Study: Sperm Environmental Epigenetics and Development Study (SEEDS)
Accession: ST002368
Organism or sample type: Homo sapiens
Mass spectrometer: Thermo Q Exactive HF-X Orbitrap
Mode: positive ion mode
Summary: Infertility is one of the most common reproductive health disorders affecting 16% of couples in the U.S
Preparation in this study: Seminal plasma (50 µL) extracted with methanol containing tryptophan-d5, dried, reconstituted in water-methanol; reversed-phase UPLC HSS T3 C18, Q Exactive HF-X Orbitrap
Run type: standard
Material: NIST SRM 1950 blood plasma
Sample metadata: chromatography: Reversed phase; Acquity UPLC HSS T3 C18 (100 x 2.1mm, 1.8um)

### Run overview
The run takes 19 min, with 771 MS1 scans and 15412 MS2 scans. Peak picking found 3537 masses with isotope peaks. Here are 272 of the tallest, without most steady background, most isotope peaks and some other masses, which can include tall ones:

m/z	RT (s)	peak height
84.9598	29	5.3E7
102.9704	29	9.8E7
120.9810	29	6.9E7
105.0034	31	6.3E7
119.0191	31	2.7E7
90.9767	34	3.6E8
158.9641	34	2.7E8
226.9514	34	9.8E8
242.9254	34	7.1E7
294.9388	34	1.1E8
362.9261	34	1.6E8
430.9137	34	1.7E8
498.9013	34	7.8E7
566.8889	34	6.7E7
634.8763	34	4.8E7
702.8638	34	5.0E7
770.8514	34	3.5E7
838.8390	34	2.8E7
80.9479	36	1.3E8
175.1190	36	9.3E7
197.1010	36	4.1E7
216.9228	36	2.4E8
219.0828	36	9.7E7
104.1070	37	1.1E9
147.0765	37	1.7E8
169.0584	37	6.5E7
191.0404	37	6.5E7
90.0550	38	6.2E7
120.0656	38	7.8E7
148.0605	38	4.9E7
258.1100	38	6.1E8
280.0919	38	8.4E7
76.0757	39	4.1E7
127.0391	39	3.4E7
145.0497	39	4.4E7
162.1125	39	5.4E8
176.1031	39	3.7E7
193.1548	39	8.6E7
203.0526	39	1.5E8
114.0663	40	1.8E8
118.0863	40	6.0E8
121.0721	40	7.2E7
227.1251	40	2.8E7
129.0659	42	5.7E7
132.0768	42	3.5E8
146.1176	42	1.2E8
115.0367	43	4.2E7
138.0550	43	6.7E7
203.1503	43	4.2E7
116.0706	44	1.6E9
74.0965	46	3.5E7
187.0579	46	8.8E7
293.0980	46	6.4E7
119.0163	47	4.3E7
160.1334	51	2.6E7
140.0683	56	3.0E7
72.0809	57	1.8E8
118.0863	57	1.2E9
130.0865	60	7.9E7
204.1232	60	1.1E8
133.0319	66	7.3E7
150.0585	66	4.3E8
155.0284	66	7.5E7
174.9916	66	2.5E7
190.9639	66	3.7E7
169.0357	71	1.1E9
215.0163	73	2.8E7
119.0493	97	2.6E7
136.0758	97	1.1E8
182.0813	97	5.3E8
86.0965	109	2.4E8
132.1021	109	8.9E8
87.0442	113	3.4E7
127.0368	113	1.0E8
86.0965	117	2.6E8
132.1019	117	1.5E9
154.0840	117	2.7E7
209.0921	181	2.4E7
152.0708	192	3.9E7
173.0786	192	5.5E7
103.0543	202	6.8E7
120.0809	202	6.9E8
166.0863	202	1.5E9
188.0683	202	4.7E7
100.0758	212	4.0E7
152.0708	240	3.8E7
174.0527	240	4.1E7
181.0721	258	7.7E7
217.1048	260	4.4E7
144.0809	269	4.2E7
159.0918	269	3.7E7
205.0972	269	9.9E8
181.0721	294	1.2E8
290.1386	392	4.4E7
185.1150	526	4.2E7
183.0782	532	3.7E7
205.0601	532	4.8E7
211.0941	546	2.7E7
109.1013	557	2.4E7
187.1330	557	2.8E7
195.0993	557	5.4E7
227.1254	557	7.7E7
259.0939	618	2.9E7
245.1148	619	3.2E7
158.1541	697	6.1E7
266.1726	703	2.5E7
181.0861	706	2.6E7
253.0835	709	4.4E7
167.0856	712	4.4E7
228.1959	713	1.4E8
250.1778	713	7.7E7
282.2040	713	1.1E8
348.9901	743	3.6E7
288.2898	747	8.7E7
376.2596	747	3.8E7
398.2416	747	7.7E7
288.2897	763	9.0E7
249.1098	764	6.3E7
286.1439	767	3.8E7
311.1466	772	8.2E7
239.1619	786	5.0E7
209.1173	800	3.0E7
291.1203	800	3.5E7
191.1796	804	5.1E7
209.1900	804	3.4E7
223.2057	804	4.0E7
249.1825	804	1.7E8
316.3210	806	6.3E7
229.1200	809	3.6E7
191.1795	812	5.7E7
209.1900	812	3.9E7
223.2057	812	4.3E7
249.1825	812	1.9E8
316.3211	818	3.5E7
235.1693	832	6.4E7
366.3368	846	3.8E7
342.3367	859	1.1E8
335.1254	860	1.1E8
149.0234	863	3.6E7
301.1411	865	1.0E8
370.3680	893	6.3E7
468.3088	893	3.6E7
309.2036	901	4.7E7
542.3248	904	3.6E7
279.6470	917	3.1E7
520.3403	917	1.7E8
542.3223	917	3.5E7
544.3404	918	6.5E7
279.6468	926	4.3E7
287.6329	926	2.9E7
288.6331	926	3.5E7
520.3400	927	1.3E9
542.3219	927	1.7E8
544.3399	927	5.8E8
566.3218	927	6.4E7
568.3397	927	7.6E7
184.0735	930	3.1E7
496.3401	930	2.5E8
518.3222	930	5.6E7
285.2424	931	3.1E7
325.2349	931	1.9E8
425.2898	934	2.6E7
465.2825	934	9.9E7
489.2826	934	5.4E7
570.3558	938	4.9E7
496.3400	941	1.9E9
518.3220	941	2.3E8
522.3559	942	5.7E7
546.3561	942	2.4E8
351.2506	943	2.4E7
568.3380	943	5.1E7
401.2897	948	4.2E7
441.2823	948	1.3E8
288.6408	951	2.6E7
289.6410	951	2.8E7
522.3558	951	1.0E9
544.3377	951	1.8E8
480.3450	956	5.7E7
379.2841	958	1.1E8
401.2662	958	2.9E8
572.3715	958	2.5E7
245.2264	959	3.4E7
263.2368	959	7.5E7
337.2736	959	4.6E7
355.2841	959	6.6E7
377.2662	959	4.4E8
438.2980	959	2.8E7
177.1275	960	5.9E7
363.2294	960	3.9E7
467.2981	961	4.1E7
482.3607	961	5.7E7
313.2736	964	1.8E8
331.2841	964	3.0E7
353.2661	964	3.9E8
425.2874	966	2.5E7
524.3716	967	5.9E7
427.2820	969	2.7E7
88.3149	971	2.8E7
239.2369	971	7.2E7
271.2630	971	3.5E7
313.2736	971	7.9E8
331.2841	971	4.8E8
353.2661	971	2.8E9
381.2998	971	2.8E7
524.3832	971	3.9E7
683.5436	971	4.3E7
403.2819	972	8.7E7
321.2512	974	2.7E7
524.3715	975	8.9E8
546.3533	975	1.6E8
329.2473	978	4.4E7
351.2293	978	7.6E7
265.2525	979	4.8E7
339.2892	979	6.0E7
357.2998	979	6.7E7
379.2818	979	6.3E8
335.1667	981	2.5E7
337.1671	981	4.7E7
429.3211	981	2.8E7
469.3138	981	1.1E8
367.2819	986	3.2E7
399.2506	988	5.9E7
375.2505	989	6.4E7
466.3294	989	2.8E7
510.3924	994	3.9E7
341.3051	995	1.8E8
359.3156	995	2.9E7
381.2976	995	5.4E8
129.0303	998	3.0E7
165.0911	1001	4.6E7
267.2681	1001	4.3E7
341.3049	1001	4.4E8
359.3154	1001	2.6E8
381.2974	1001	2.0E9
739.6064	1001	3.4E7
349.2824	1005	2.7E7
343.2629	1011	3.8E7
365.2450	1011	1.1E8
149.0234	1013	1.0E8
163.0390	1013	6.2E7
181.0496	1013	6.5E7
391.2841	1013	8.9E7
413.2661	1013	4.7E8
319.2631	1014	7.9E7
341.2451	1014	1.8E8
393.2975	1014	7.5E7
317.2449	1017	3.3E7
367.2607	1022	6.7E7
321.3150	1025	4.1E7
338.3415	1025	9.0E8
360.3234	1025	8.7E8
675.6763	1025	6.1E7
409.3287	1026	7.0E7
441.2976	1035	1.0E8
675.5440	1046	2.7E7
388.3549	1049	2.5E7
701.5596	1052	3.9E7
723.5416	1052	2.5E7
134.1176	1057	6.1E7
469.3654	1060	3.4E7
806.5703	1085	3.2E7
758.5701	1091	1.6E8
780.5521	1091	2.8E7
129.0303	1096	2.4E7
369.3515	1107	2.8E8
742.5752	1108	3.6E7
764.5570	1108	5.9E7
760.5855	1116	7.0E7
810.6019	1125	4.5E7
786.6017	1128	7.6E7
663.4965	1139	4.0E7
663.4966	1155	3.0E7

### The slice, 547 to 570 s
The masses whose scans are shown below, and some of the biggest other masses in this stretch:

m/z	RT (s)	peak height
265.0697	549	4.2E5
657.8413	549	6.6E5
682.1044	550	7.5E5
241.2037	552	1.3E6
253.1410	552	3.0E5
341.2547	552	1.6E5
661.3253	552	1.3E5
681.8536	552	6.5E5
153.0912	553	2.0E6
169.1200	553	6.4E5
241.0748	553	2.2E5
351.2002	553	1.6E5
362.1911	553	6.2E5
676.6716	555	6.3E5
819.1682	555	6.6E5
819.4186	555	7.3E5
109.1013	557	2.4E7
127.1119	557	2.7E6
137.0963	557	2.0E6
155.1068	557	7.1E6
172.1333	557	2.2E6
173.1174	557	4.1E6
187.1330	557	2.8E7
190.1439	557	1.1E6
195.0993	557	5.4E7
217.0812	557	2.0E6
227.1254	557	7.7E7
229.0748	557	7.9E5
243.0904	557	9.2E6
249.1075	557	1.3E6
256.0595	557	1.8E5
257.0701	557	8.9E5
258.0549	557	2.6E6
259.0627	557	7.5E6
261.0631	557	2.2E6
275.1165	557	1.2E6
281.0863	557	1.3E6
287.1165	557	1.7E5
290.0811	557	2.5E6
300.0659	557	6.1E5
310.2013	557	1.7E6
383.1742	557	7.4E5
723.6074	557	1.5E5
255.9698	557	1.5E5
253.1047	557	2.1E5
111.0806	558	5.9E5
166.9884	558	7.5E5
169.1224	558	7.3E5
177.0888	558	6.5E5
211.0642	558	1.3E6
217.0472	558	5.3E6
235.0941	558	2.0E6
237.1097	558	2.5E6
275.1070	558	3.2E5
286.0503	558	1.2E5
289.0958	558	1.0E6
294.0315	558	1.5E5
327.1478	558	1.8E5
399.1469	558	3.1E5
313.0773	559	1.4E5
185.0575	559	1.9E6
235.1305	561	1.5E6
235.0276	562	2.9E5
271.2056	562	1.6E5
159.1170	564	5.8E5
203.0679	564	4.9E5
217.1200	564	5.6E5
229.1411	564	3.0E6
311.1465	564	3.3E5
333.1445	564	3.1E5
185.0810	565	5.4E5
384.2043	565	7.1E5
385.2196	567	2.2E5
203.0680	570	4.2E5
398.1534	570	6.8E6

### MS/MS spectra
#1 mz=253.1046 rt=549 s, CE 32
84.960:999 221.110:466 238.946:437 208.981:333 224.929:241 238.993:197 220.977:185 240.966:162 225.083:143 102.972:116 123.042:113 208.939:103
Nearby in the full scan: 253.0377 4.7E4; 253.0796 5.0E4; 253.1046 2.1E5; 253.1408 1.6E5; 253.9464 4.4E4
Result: Reads as inorganic or metal-containing ion. (p = 0.80) The spectrum may be mixed.

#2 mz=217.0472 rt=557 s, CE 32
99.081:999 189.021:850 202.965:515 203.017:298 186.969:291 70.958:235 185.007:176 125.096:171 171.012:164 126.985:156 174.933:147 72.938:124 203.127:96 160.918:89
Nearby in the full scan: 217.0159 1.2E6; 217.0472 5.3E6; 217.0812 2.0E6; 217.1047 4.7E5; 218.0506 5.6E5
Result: Ion formula probably C10H10NaO4+. This ion alone may not settle the call.

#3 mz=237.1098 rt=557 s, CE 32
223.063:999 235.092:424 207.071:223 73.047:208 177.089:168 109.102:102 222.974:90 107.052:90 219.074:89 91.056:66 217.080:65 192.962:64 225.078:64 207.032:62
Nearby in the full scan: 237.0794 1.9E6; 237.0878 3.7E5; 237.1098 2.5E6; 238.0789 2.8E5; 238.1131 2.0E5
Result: Reads as siloxane background ion. (p = 0.95) The spectrum may be mixed.

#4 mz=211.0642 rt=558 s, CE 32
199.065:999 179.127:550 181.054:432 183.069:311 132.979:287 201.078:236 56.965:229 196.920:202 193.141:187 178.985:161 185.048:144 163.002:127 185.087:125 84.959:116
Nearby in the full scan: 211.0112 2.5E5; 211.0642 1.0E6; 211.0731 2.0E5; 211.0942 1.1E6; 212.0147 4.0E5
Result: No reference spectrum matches. No confident formula. Precursor loses CO to 183.069, CH2O to 181.054. The spectrum may be mixed.

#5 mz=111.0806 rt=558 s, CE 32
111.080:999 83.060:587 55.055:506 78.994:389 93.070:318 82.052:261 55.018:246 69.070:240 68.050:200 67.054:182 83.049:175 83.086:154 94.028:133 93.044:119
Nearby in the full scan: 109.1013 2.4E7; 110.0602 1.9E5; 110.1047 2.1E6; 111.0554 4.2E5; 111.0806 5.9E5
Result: Ion C7H11O+, likely [M+H]+ of C7H10O; structure open. The spectrum may be mixed.

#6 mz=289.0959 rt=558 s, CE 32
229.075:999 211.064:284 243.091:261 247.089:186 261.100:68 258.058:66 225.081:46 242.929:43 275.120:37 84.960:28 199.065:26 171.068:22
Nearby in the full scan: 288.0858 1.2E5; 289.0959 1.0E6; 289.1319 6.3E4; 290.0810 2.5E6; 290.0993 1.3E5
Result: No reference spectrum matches. Candidate ion formulas, none certain: C9H23O6P2+ 0.13. Precursor loses CH2O2 to 243.091, C2H4O2 to 229.075.

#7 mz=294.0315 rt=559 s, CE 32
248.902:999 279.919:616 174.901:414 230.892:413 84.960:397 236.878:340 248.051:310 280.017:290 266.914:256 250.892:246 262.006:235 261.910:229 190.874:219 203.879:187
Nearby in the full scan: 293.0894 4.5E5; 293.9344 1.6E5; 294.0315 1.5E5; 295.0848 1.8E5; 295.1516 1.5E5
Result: Reads as inorganic or metal-containing ion. (p = 0.65) The spectrum may be mixed.

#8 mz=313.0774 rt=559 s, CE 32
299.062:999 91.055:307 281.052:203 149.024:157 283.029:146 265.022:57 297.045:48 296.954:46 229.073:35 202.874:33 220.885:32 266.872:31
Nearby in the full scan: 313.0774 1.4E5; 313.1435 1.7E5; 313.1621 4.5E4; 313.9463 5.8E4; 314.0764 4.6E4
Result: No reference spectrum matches. No confident formula. By mass alone: 91.055 C7H7+. Often a marker: 91.055 (benzyl or tropylium); isomers are possible. The spectrum may be mixed.

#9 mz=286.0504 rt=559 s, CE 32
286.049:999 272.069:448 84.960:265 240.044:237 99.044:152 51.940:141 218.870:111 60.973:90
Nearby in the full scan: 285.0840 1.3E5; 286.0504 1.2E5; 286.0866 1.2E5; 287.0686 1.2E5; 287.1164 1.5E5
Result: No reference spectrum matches. No confident formula. Precursor loses CH2O2 to 240.044. By mass alone: 99.044 C5H7O2+.

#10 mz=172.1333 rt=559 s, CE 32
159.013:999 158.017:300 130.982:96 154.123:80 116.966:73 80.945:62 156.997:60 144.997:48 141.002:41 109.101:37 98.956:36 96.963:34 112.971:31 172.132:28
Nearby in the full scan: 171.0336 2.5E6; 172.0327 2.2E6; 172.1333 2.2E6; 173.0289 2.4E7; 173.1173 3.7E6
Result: Composition C9H18NO2+; not identified further. This ion alone may not settle the call. Some main peaks are unassigned, so the spectrum may be mixed. The spectrum may be mixed.

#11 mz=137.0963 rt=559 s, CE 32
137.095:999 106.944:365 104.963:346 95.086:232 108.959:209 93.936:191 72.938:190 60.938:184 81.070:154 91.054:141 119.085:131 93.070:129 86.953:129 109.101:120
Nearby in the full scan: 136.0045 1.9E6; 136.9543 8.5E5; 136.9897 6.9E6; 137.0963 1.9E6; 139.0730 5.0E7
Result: Ion formula probably C9H13O+. The spectrum may be mixed.

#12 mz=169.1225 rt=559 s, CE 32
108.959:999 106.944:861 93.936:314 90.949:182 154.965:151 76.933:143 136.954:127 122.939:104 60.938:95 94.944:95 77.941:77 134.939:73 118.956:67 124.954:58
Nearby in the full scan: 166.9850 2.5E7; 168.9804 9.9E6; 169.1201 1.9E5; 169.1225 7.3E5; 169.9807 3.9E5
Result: Ion C10H17O2+, likely [M+H]+ of C10H16O2; structure open. Some main peaks are unassigned, so the spectrum may be mixed. The spectrum may be mixed.

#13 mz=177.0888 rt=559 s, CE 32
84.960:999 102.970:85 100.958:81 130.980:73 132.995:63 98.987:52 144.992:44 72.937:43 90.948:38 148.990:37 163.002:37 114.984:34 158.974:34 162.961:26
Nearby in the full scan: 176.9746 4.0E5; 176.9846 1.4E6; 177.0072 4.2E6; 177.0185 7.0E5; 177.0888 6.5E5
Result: Composition C9H14NaO2+; not identified further. This ion alone may not settle the call. Some main peaks are unassigned, so the spectrum may be mixed. The spectrum may be mixed.

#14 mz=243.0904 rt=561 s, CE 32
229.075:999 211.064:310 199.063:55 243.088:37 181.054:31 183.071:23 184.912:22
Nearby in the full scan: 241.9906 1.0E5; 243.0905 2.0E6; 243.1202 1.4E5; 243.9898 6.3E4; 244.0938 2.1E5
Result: Reads as metal adduct ion. (p = 0.89)

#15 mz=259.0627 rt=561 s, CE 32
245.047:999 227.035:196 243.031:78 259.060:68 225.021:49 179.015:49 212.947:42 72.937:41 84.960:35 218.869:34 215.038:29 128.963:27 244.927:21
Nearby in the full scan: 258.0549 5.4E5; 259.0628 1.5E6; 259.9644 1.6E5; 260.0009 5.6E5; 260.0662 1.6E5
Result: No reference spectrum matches. Candidate ion formulas, none certain: C10H12N4NaOS+ 0.09.

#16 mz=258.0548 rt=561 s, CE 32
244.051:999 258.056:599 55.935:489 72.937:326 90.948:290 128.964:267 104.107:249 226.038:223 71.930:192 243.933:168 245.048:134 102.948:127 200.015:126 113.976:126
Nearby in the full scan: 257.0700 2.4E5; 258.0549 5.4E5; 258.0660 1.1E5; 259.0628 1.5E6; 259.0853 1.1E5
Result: Reads as inorganic or metal-containing ion. (p = 0.80)

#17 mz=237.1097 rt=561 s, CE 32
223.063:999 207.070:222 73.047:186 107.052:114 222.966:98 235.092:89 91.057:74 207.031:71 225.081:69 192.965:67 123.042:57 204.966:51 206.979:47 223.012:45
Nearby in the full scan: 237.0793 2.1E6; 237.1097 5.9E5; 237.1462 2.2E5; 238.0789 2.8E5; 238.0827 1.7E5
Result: Reads as siloxane background ion. (p = 0.95) The spectrum may be mixed.

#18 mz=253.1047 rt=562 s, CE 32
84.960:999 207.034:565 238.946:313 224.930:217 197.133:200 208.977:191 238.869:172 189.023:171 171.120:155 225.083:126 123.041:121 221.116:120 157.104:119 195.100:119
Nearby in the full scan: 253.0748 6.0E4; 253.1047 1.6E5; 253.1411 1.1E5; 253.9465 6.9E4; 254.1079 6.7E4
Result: Reads as inorganic or metal-containing ion. This scan alone may not settle the call. (p = 0.78) The spectrum may be mixed.

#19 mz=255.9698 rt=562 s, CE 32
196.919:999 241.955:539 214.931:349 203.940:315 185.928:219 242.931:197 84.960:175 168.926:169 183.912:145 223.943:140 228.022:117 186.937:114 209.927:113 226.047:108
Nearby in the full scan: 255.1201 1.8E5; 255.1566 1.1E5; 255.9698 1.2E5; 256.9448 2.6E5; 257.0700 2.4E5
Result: Reads as inorganic or metal-containing ion. (p = 0.80)

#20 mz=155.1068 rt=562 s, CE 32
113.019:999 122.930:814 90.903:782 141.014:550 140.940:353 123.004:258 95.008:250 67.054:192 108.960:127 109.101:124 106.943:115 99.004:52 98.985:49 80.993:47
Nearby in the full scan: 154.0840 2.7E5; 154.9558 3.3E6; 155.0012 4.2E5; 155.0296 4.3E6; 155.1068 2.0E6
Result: Appears at about the same time as scan 13, and together they fit one molecule, C9H14O2, as [M+Na]+ there and [M+H]+ here. The ion is then C9H15O2+.

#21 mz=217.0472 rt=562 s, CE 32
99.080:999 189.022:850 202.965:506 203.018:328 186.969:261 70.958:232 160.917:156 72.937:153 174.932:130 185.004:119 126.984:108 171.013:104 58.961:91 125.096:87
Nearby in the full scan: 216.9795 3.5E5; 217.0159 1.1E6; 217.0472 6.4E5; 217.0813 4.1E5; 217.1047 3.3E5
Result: Ion formula probably C10H10NaO4+. This ion alone may not settle the call. Some main peaks are unassigned, so the spectrum may be mixed. The spectrum may be mixed.

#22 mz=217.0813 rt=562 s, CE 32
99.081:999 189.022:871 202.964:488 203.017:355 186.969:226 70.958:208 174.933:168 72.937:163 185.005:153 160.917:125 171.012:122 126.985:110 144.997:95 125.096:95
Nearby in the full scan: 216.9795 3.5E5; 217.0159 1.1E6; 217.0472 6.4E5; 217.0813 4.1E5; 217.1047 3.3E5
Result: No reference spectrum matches. No confident formula. The spectrum may be mixed.

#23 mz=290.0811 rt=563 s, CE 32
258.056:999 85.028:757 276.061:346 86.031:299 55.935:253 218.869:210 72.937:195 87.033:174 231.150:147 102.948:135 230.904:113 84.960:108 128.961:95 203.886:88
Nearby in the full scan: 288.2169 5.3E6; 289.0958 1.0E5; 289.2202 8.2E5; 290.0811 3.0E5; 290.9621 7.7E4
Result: Reads as iron adduct ion (FeC12H21NO2Na+). (p = 0.58)

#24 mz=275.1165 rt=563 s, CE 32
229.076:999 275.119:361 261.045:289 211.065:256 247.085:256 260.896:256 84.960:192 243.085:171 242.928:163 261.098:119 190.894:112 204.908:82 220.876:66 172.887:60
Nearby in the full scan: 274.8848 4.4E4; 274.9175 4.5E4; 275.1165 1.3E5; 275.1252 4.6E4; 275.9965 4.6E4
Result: Reads as metal adduct ion. (p = 0.67) The spectrum may be mixed.

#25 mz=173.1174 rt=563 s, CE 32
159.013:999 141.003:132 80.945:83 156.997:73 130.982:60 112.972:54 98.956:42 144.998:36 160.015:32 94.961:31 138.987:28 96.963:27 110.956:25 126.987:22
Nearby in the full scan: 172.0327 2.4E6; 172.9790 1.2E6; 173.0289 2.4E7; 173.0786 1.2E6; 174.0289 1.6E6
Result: Composition C9H17O3+; not identified further. Possibly formed in the source. Some main peaks are unassigned, so the spectrum may be mixed. The spectrum may be mixed.

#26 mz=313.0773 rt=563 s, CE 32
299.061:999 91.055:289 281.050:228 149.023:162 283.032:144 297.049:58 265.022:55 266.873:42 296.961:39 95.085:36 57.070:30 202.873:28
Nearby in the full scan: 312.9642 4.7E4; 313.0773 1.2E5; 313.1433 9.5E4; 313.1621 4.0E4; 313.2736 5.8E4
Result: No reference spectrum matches. No confident formula. By mass alone: 91.055 C7H7+. Often a marker: 91.055 (benzyl or tropylium); isomers are possible. The spectrum may be mixed.

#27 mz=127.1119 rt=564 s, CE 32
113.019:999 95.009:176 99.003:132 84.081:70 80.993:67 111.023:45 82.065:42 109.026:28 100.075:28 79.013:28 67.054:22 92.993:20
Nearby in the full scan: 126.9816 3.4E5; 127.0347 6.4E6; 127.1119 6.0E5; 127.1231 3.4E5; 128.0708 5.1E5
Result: Ion formula probably C8H15O+. Some main peaks are unassigned, so the spectrum may be mixed. The spectrum may be mixed.

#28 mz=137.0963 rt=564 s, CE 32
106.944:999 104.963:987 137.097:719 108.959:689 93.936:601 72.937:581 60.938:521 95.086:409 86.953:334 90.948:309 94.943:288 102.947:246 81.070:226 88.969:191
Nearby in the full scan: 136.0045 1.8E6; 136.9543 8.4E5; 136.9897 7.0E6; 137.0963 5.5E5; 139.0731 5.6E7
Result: Assigned product ions: 95.086 C7H11+, 81.070 C6H9+. Ion formula probably C9H13O+. Some main peaks are unassigned, so the spectrum may be mixed. The spectrum may be mixed.

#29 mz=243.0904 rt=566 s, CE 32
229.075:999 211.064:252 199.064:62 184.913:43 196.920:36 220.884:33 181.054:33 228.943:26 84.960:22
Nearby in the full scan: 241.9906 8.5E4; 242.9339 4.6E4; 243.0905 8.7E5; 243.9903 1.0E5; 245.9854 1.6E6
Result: Reads as metal adduct ion. (p = 0.89)

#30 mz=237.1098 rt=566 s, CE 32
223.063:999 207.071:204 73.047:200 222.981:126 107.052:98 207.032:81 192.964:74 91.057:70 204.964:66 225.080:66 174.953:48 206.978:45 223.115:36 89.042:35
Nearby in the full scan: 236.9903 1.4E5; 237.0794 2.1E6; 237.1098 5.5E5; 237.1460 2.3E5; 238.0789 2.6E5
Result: Reads as siloxane background ion. (p = 0.95) The spectrum may be mixed.

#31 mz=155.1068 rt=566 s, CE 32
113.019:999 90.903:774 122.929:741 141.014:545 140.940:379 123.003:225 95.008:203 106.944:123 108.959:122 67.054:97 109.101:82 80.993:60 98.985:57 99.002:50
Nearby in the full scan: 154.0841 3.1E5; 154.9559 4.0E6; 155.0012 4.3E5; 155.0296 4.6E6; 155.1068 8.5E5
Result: Comes out with scan 13, and together they fit one molecule, C9H14O2, as [M+Na]+ there and [M+H]+ here. So this ion is probably C9H15O2+.

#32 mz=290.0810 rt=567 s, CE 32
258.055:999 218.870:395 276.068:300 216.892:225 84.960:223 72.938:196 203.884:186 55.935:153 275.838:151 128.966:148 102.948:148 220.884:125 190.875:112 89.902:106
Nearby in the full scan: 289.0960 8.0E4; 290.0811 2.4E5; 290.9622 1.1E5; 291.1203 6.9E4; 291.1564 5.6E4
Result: Reads as iron adduct ion (FeC11H22O5+). This scan alone may not settle the call. (p = 0.90)

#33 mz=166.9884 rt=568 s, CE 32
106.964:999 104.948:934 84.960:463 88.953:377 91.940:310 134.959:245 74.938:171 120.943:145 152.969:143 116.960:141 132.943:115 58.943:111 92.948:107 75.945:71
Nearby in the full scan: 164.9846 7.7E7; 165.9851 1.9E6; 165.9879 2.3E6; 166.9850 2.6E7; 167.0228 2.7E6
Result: Reads as inorganic or metal-containing ion. (p = 0.80) The spectrum may be mixed.

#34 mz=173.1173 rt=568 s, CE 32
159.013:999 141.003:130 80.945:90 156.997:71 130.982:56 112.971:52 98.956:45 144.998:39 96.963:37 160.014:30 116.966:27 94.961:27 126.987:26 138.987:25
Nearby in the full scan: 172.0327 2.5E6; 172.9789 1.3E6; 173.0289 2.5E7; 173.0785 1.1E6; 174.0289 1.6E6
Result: Composition C9H17O3+; not identified further. Possibly formed in the source. Some main peaks are unassigned, so the spectrum may be mixed. The spectrum may be mixed.

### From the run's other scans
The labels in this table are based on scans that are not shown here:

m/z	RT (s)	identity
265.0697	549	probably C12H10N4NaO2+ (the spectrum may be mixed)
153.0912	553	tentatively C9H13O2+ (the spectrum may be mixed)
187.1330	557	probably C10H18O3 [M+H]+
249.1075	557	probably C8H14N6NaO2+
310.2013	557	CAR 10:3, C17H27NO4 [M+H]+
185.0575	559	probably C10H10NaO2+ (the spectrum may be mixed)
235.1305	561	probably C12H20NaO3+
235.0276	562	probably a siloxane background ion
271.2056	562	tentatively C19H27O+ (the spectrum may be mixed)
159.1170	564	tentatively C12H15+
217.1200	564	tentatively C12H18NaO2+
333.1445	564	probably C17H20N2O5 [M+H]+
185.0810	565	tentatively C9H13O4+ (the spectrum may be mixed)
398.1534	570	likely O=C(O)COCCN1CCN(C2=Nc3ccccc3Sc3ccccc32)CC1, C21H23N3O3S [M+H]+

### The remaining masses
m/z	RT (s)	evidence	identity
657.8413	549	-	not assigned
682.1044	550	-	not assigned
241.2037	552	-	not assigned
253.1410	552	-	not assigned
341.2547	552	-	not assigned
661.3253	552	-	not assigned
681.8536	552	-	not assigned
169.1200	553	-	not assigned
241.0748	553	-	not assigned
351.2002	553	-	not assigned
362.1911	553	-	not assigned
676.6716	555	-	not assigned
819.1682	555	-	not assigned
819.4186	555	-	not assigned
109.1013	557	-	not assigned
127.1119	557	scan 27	tentatively C8H15O+ (the spectrum may be mixed)
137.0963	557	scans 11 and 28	tentatively C9H13O+ (the spectrum may be mixed)
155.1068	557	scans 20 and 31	probably C9H15O2+ (the spectrum may be mixed)
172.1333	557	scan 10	probably C9H18NO2+ (the spectrum may be mixed)
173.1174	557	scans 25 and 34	probably C9H17O3+ (the spectrum may be mixed), which with 195.0993, 190.1439 and 217.0812 fits [M+H]+ of C9H16O3
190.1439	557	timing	probably [M+NH4]+ of the molecule that gives 173.1174 (C9H16O3)
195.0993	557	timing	probably [M+Na]+ of the molecule that gives 173.1174 (C9H16O3)
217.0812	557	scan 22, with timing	probably [M+2Na-H]+ of the molecule that gives 173.1174 (C9H16O3)
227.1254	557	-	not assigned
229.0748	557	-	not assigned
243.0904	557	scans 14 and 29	probably a metal adduct ion
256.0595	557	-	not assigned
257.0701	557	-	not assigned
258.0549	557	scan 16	probably an inorganic or metal-containing ion
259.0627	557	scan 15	not assigned
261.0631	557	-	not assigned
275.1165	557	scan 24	probably a metal adduct ion
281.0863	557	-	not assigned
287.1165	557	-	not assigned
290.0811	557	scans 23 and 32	probably an iron adduct ion
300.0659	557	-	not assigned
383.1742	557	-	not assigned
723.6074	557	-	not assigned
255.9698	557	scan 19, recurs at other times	probably an inorganic or metal-containing ion (perhaps background, or a peak's tail)
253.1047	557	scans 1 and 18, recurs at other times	probably an inorganic or metal-containing ion (perhaps background, or a peak's tail)
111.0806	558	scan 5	probably C7H10O [M+H]+ (the spectrum may be mixed)
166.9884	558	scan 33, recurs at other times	probably an inorganic or metal-containing ion (perhaps background, or a peak's tail)
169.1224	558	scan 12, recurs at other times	probably C10H16O2 [M+H]+ (the spectrum may be mixed) (perhaps background, or a peak's tail)
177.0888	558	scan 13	probably C9H14NaO2+ (the spectrum may be mixed)
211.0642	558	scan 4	not assigned
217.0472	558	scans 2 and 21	tentatively C10H10NaO4+
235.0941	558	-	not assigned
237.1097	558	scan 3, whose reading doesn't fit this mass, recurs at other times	not assigned (perhaps background, or a peak's tail)
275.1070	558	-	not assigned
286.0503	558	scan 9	not assigned
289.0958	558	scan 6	not assigned
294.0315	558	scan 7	probably an inorganic or metal-containing ion
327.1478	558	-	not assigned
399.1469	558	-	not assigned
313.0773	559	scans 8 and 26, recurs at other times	not assigned (perhaps background, or a peak's tail)
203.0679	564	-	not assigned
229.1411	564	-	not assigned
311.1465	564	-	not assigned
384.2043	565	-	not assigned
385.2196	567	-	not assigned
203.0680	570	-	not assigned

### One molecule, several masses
- At 557 s, 4 masses probably come from one molecule, C9H16O3: 173.1174 [M+H]+, 195.0993 [M+Na]+, 190.1439 [M+NH4]+ and 217.0812 [M+2Na-H]+.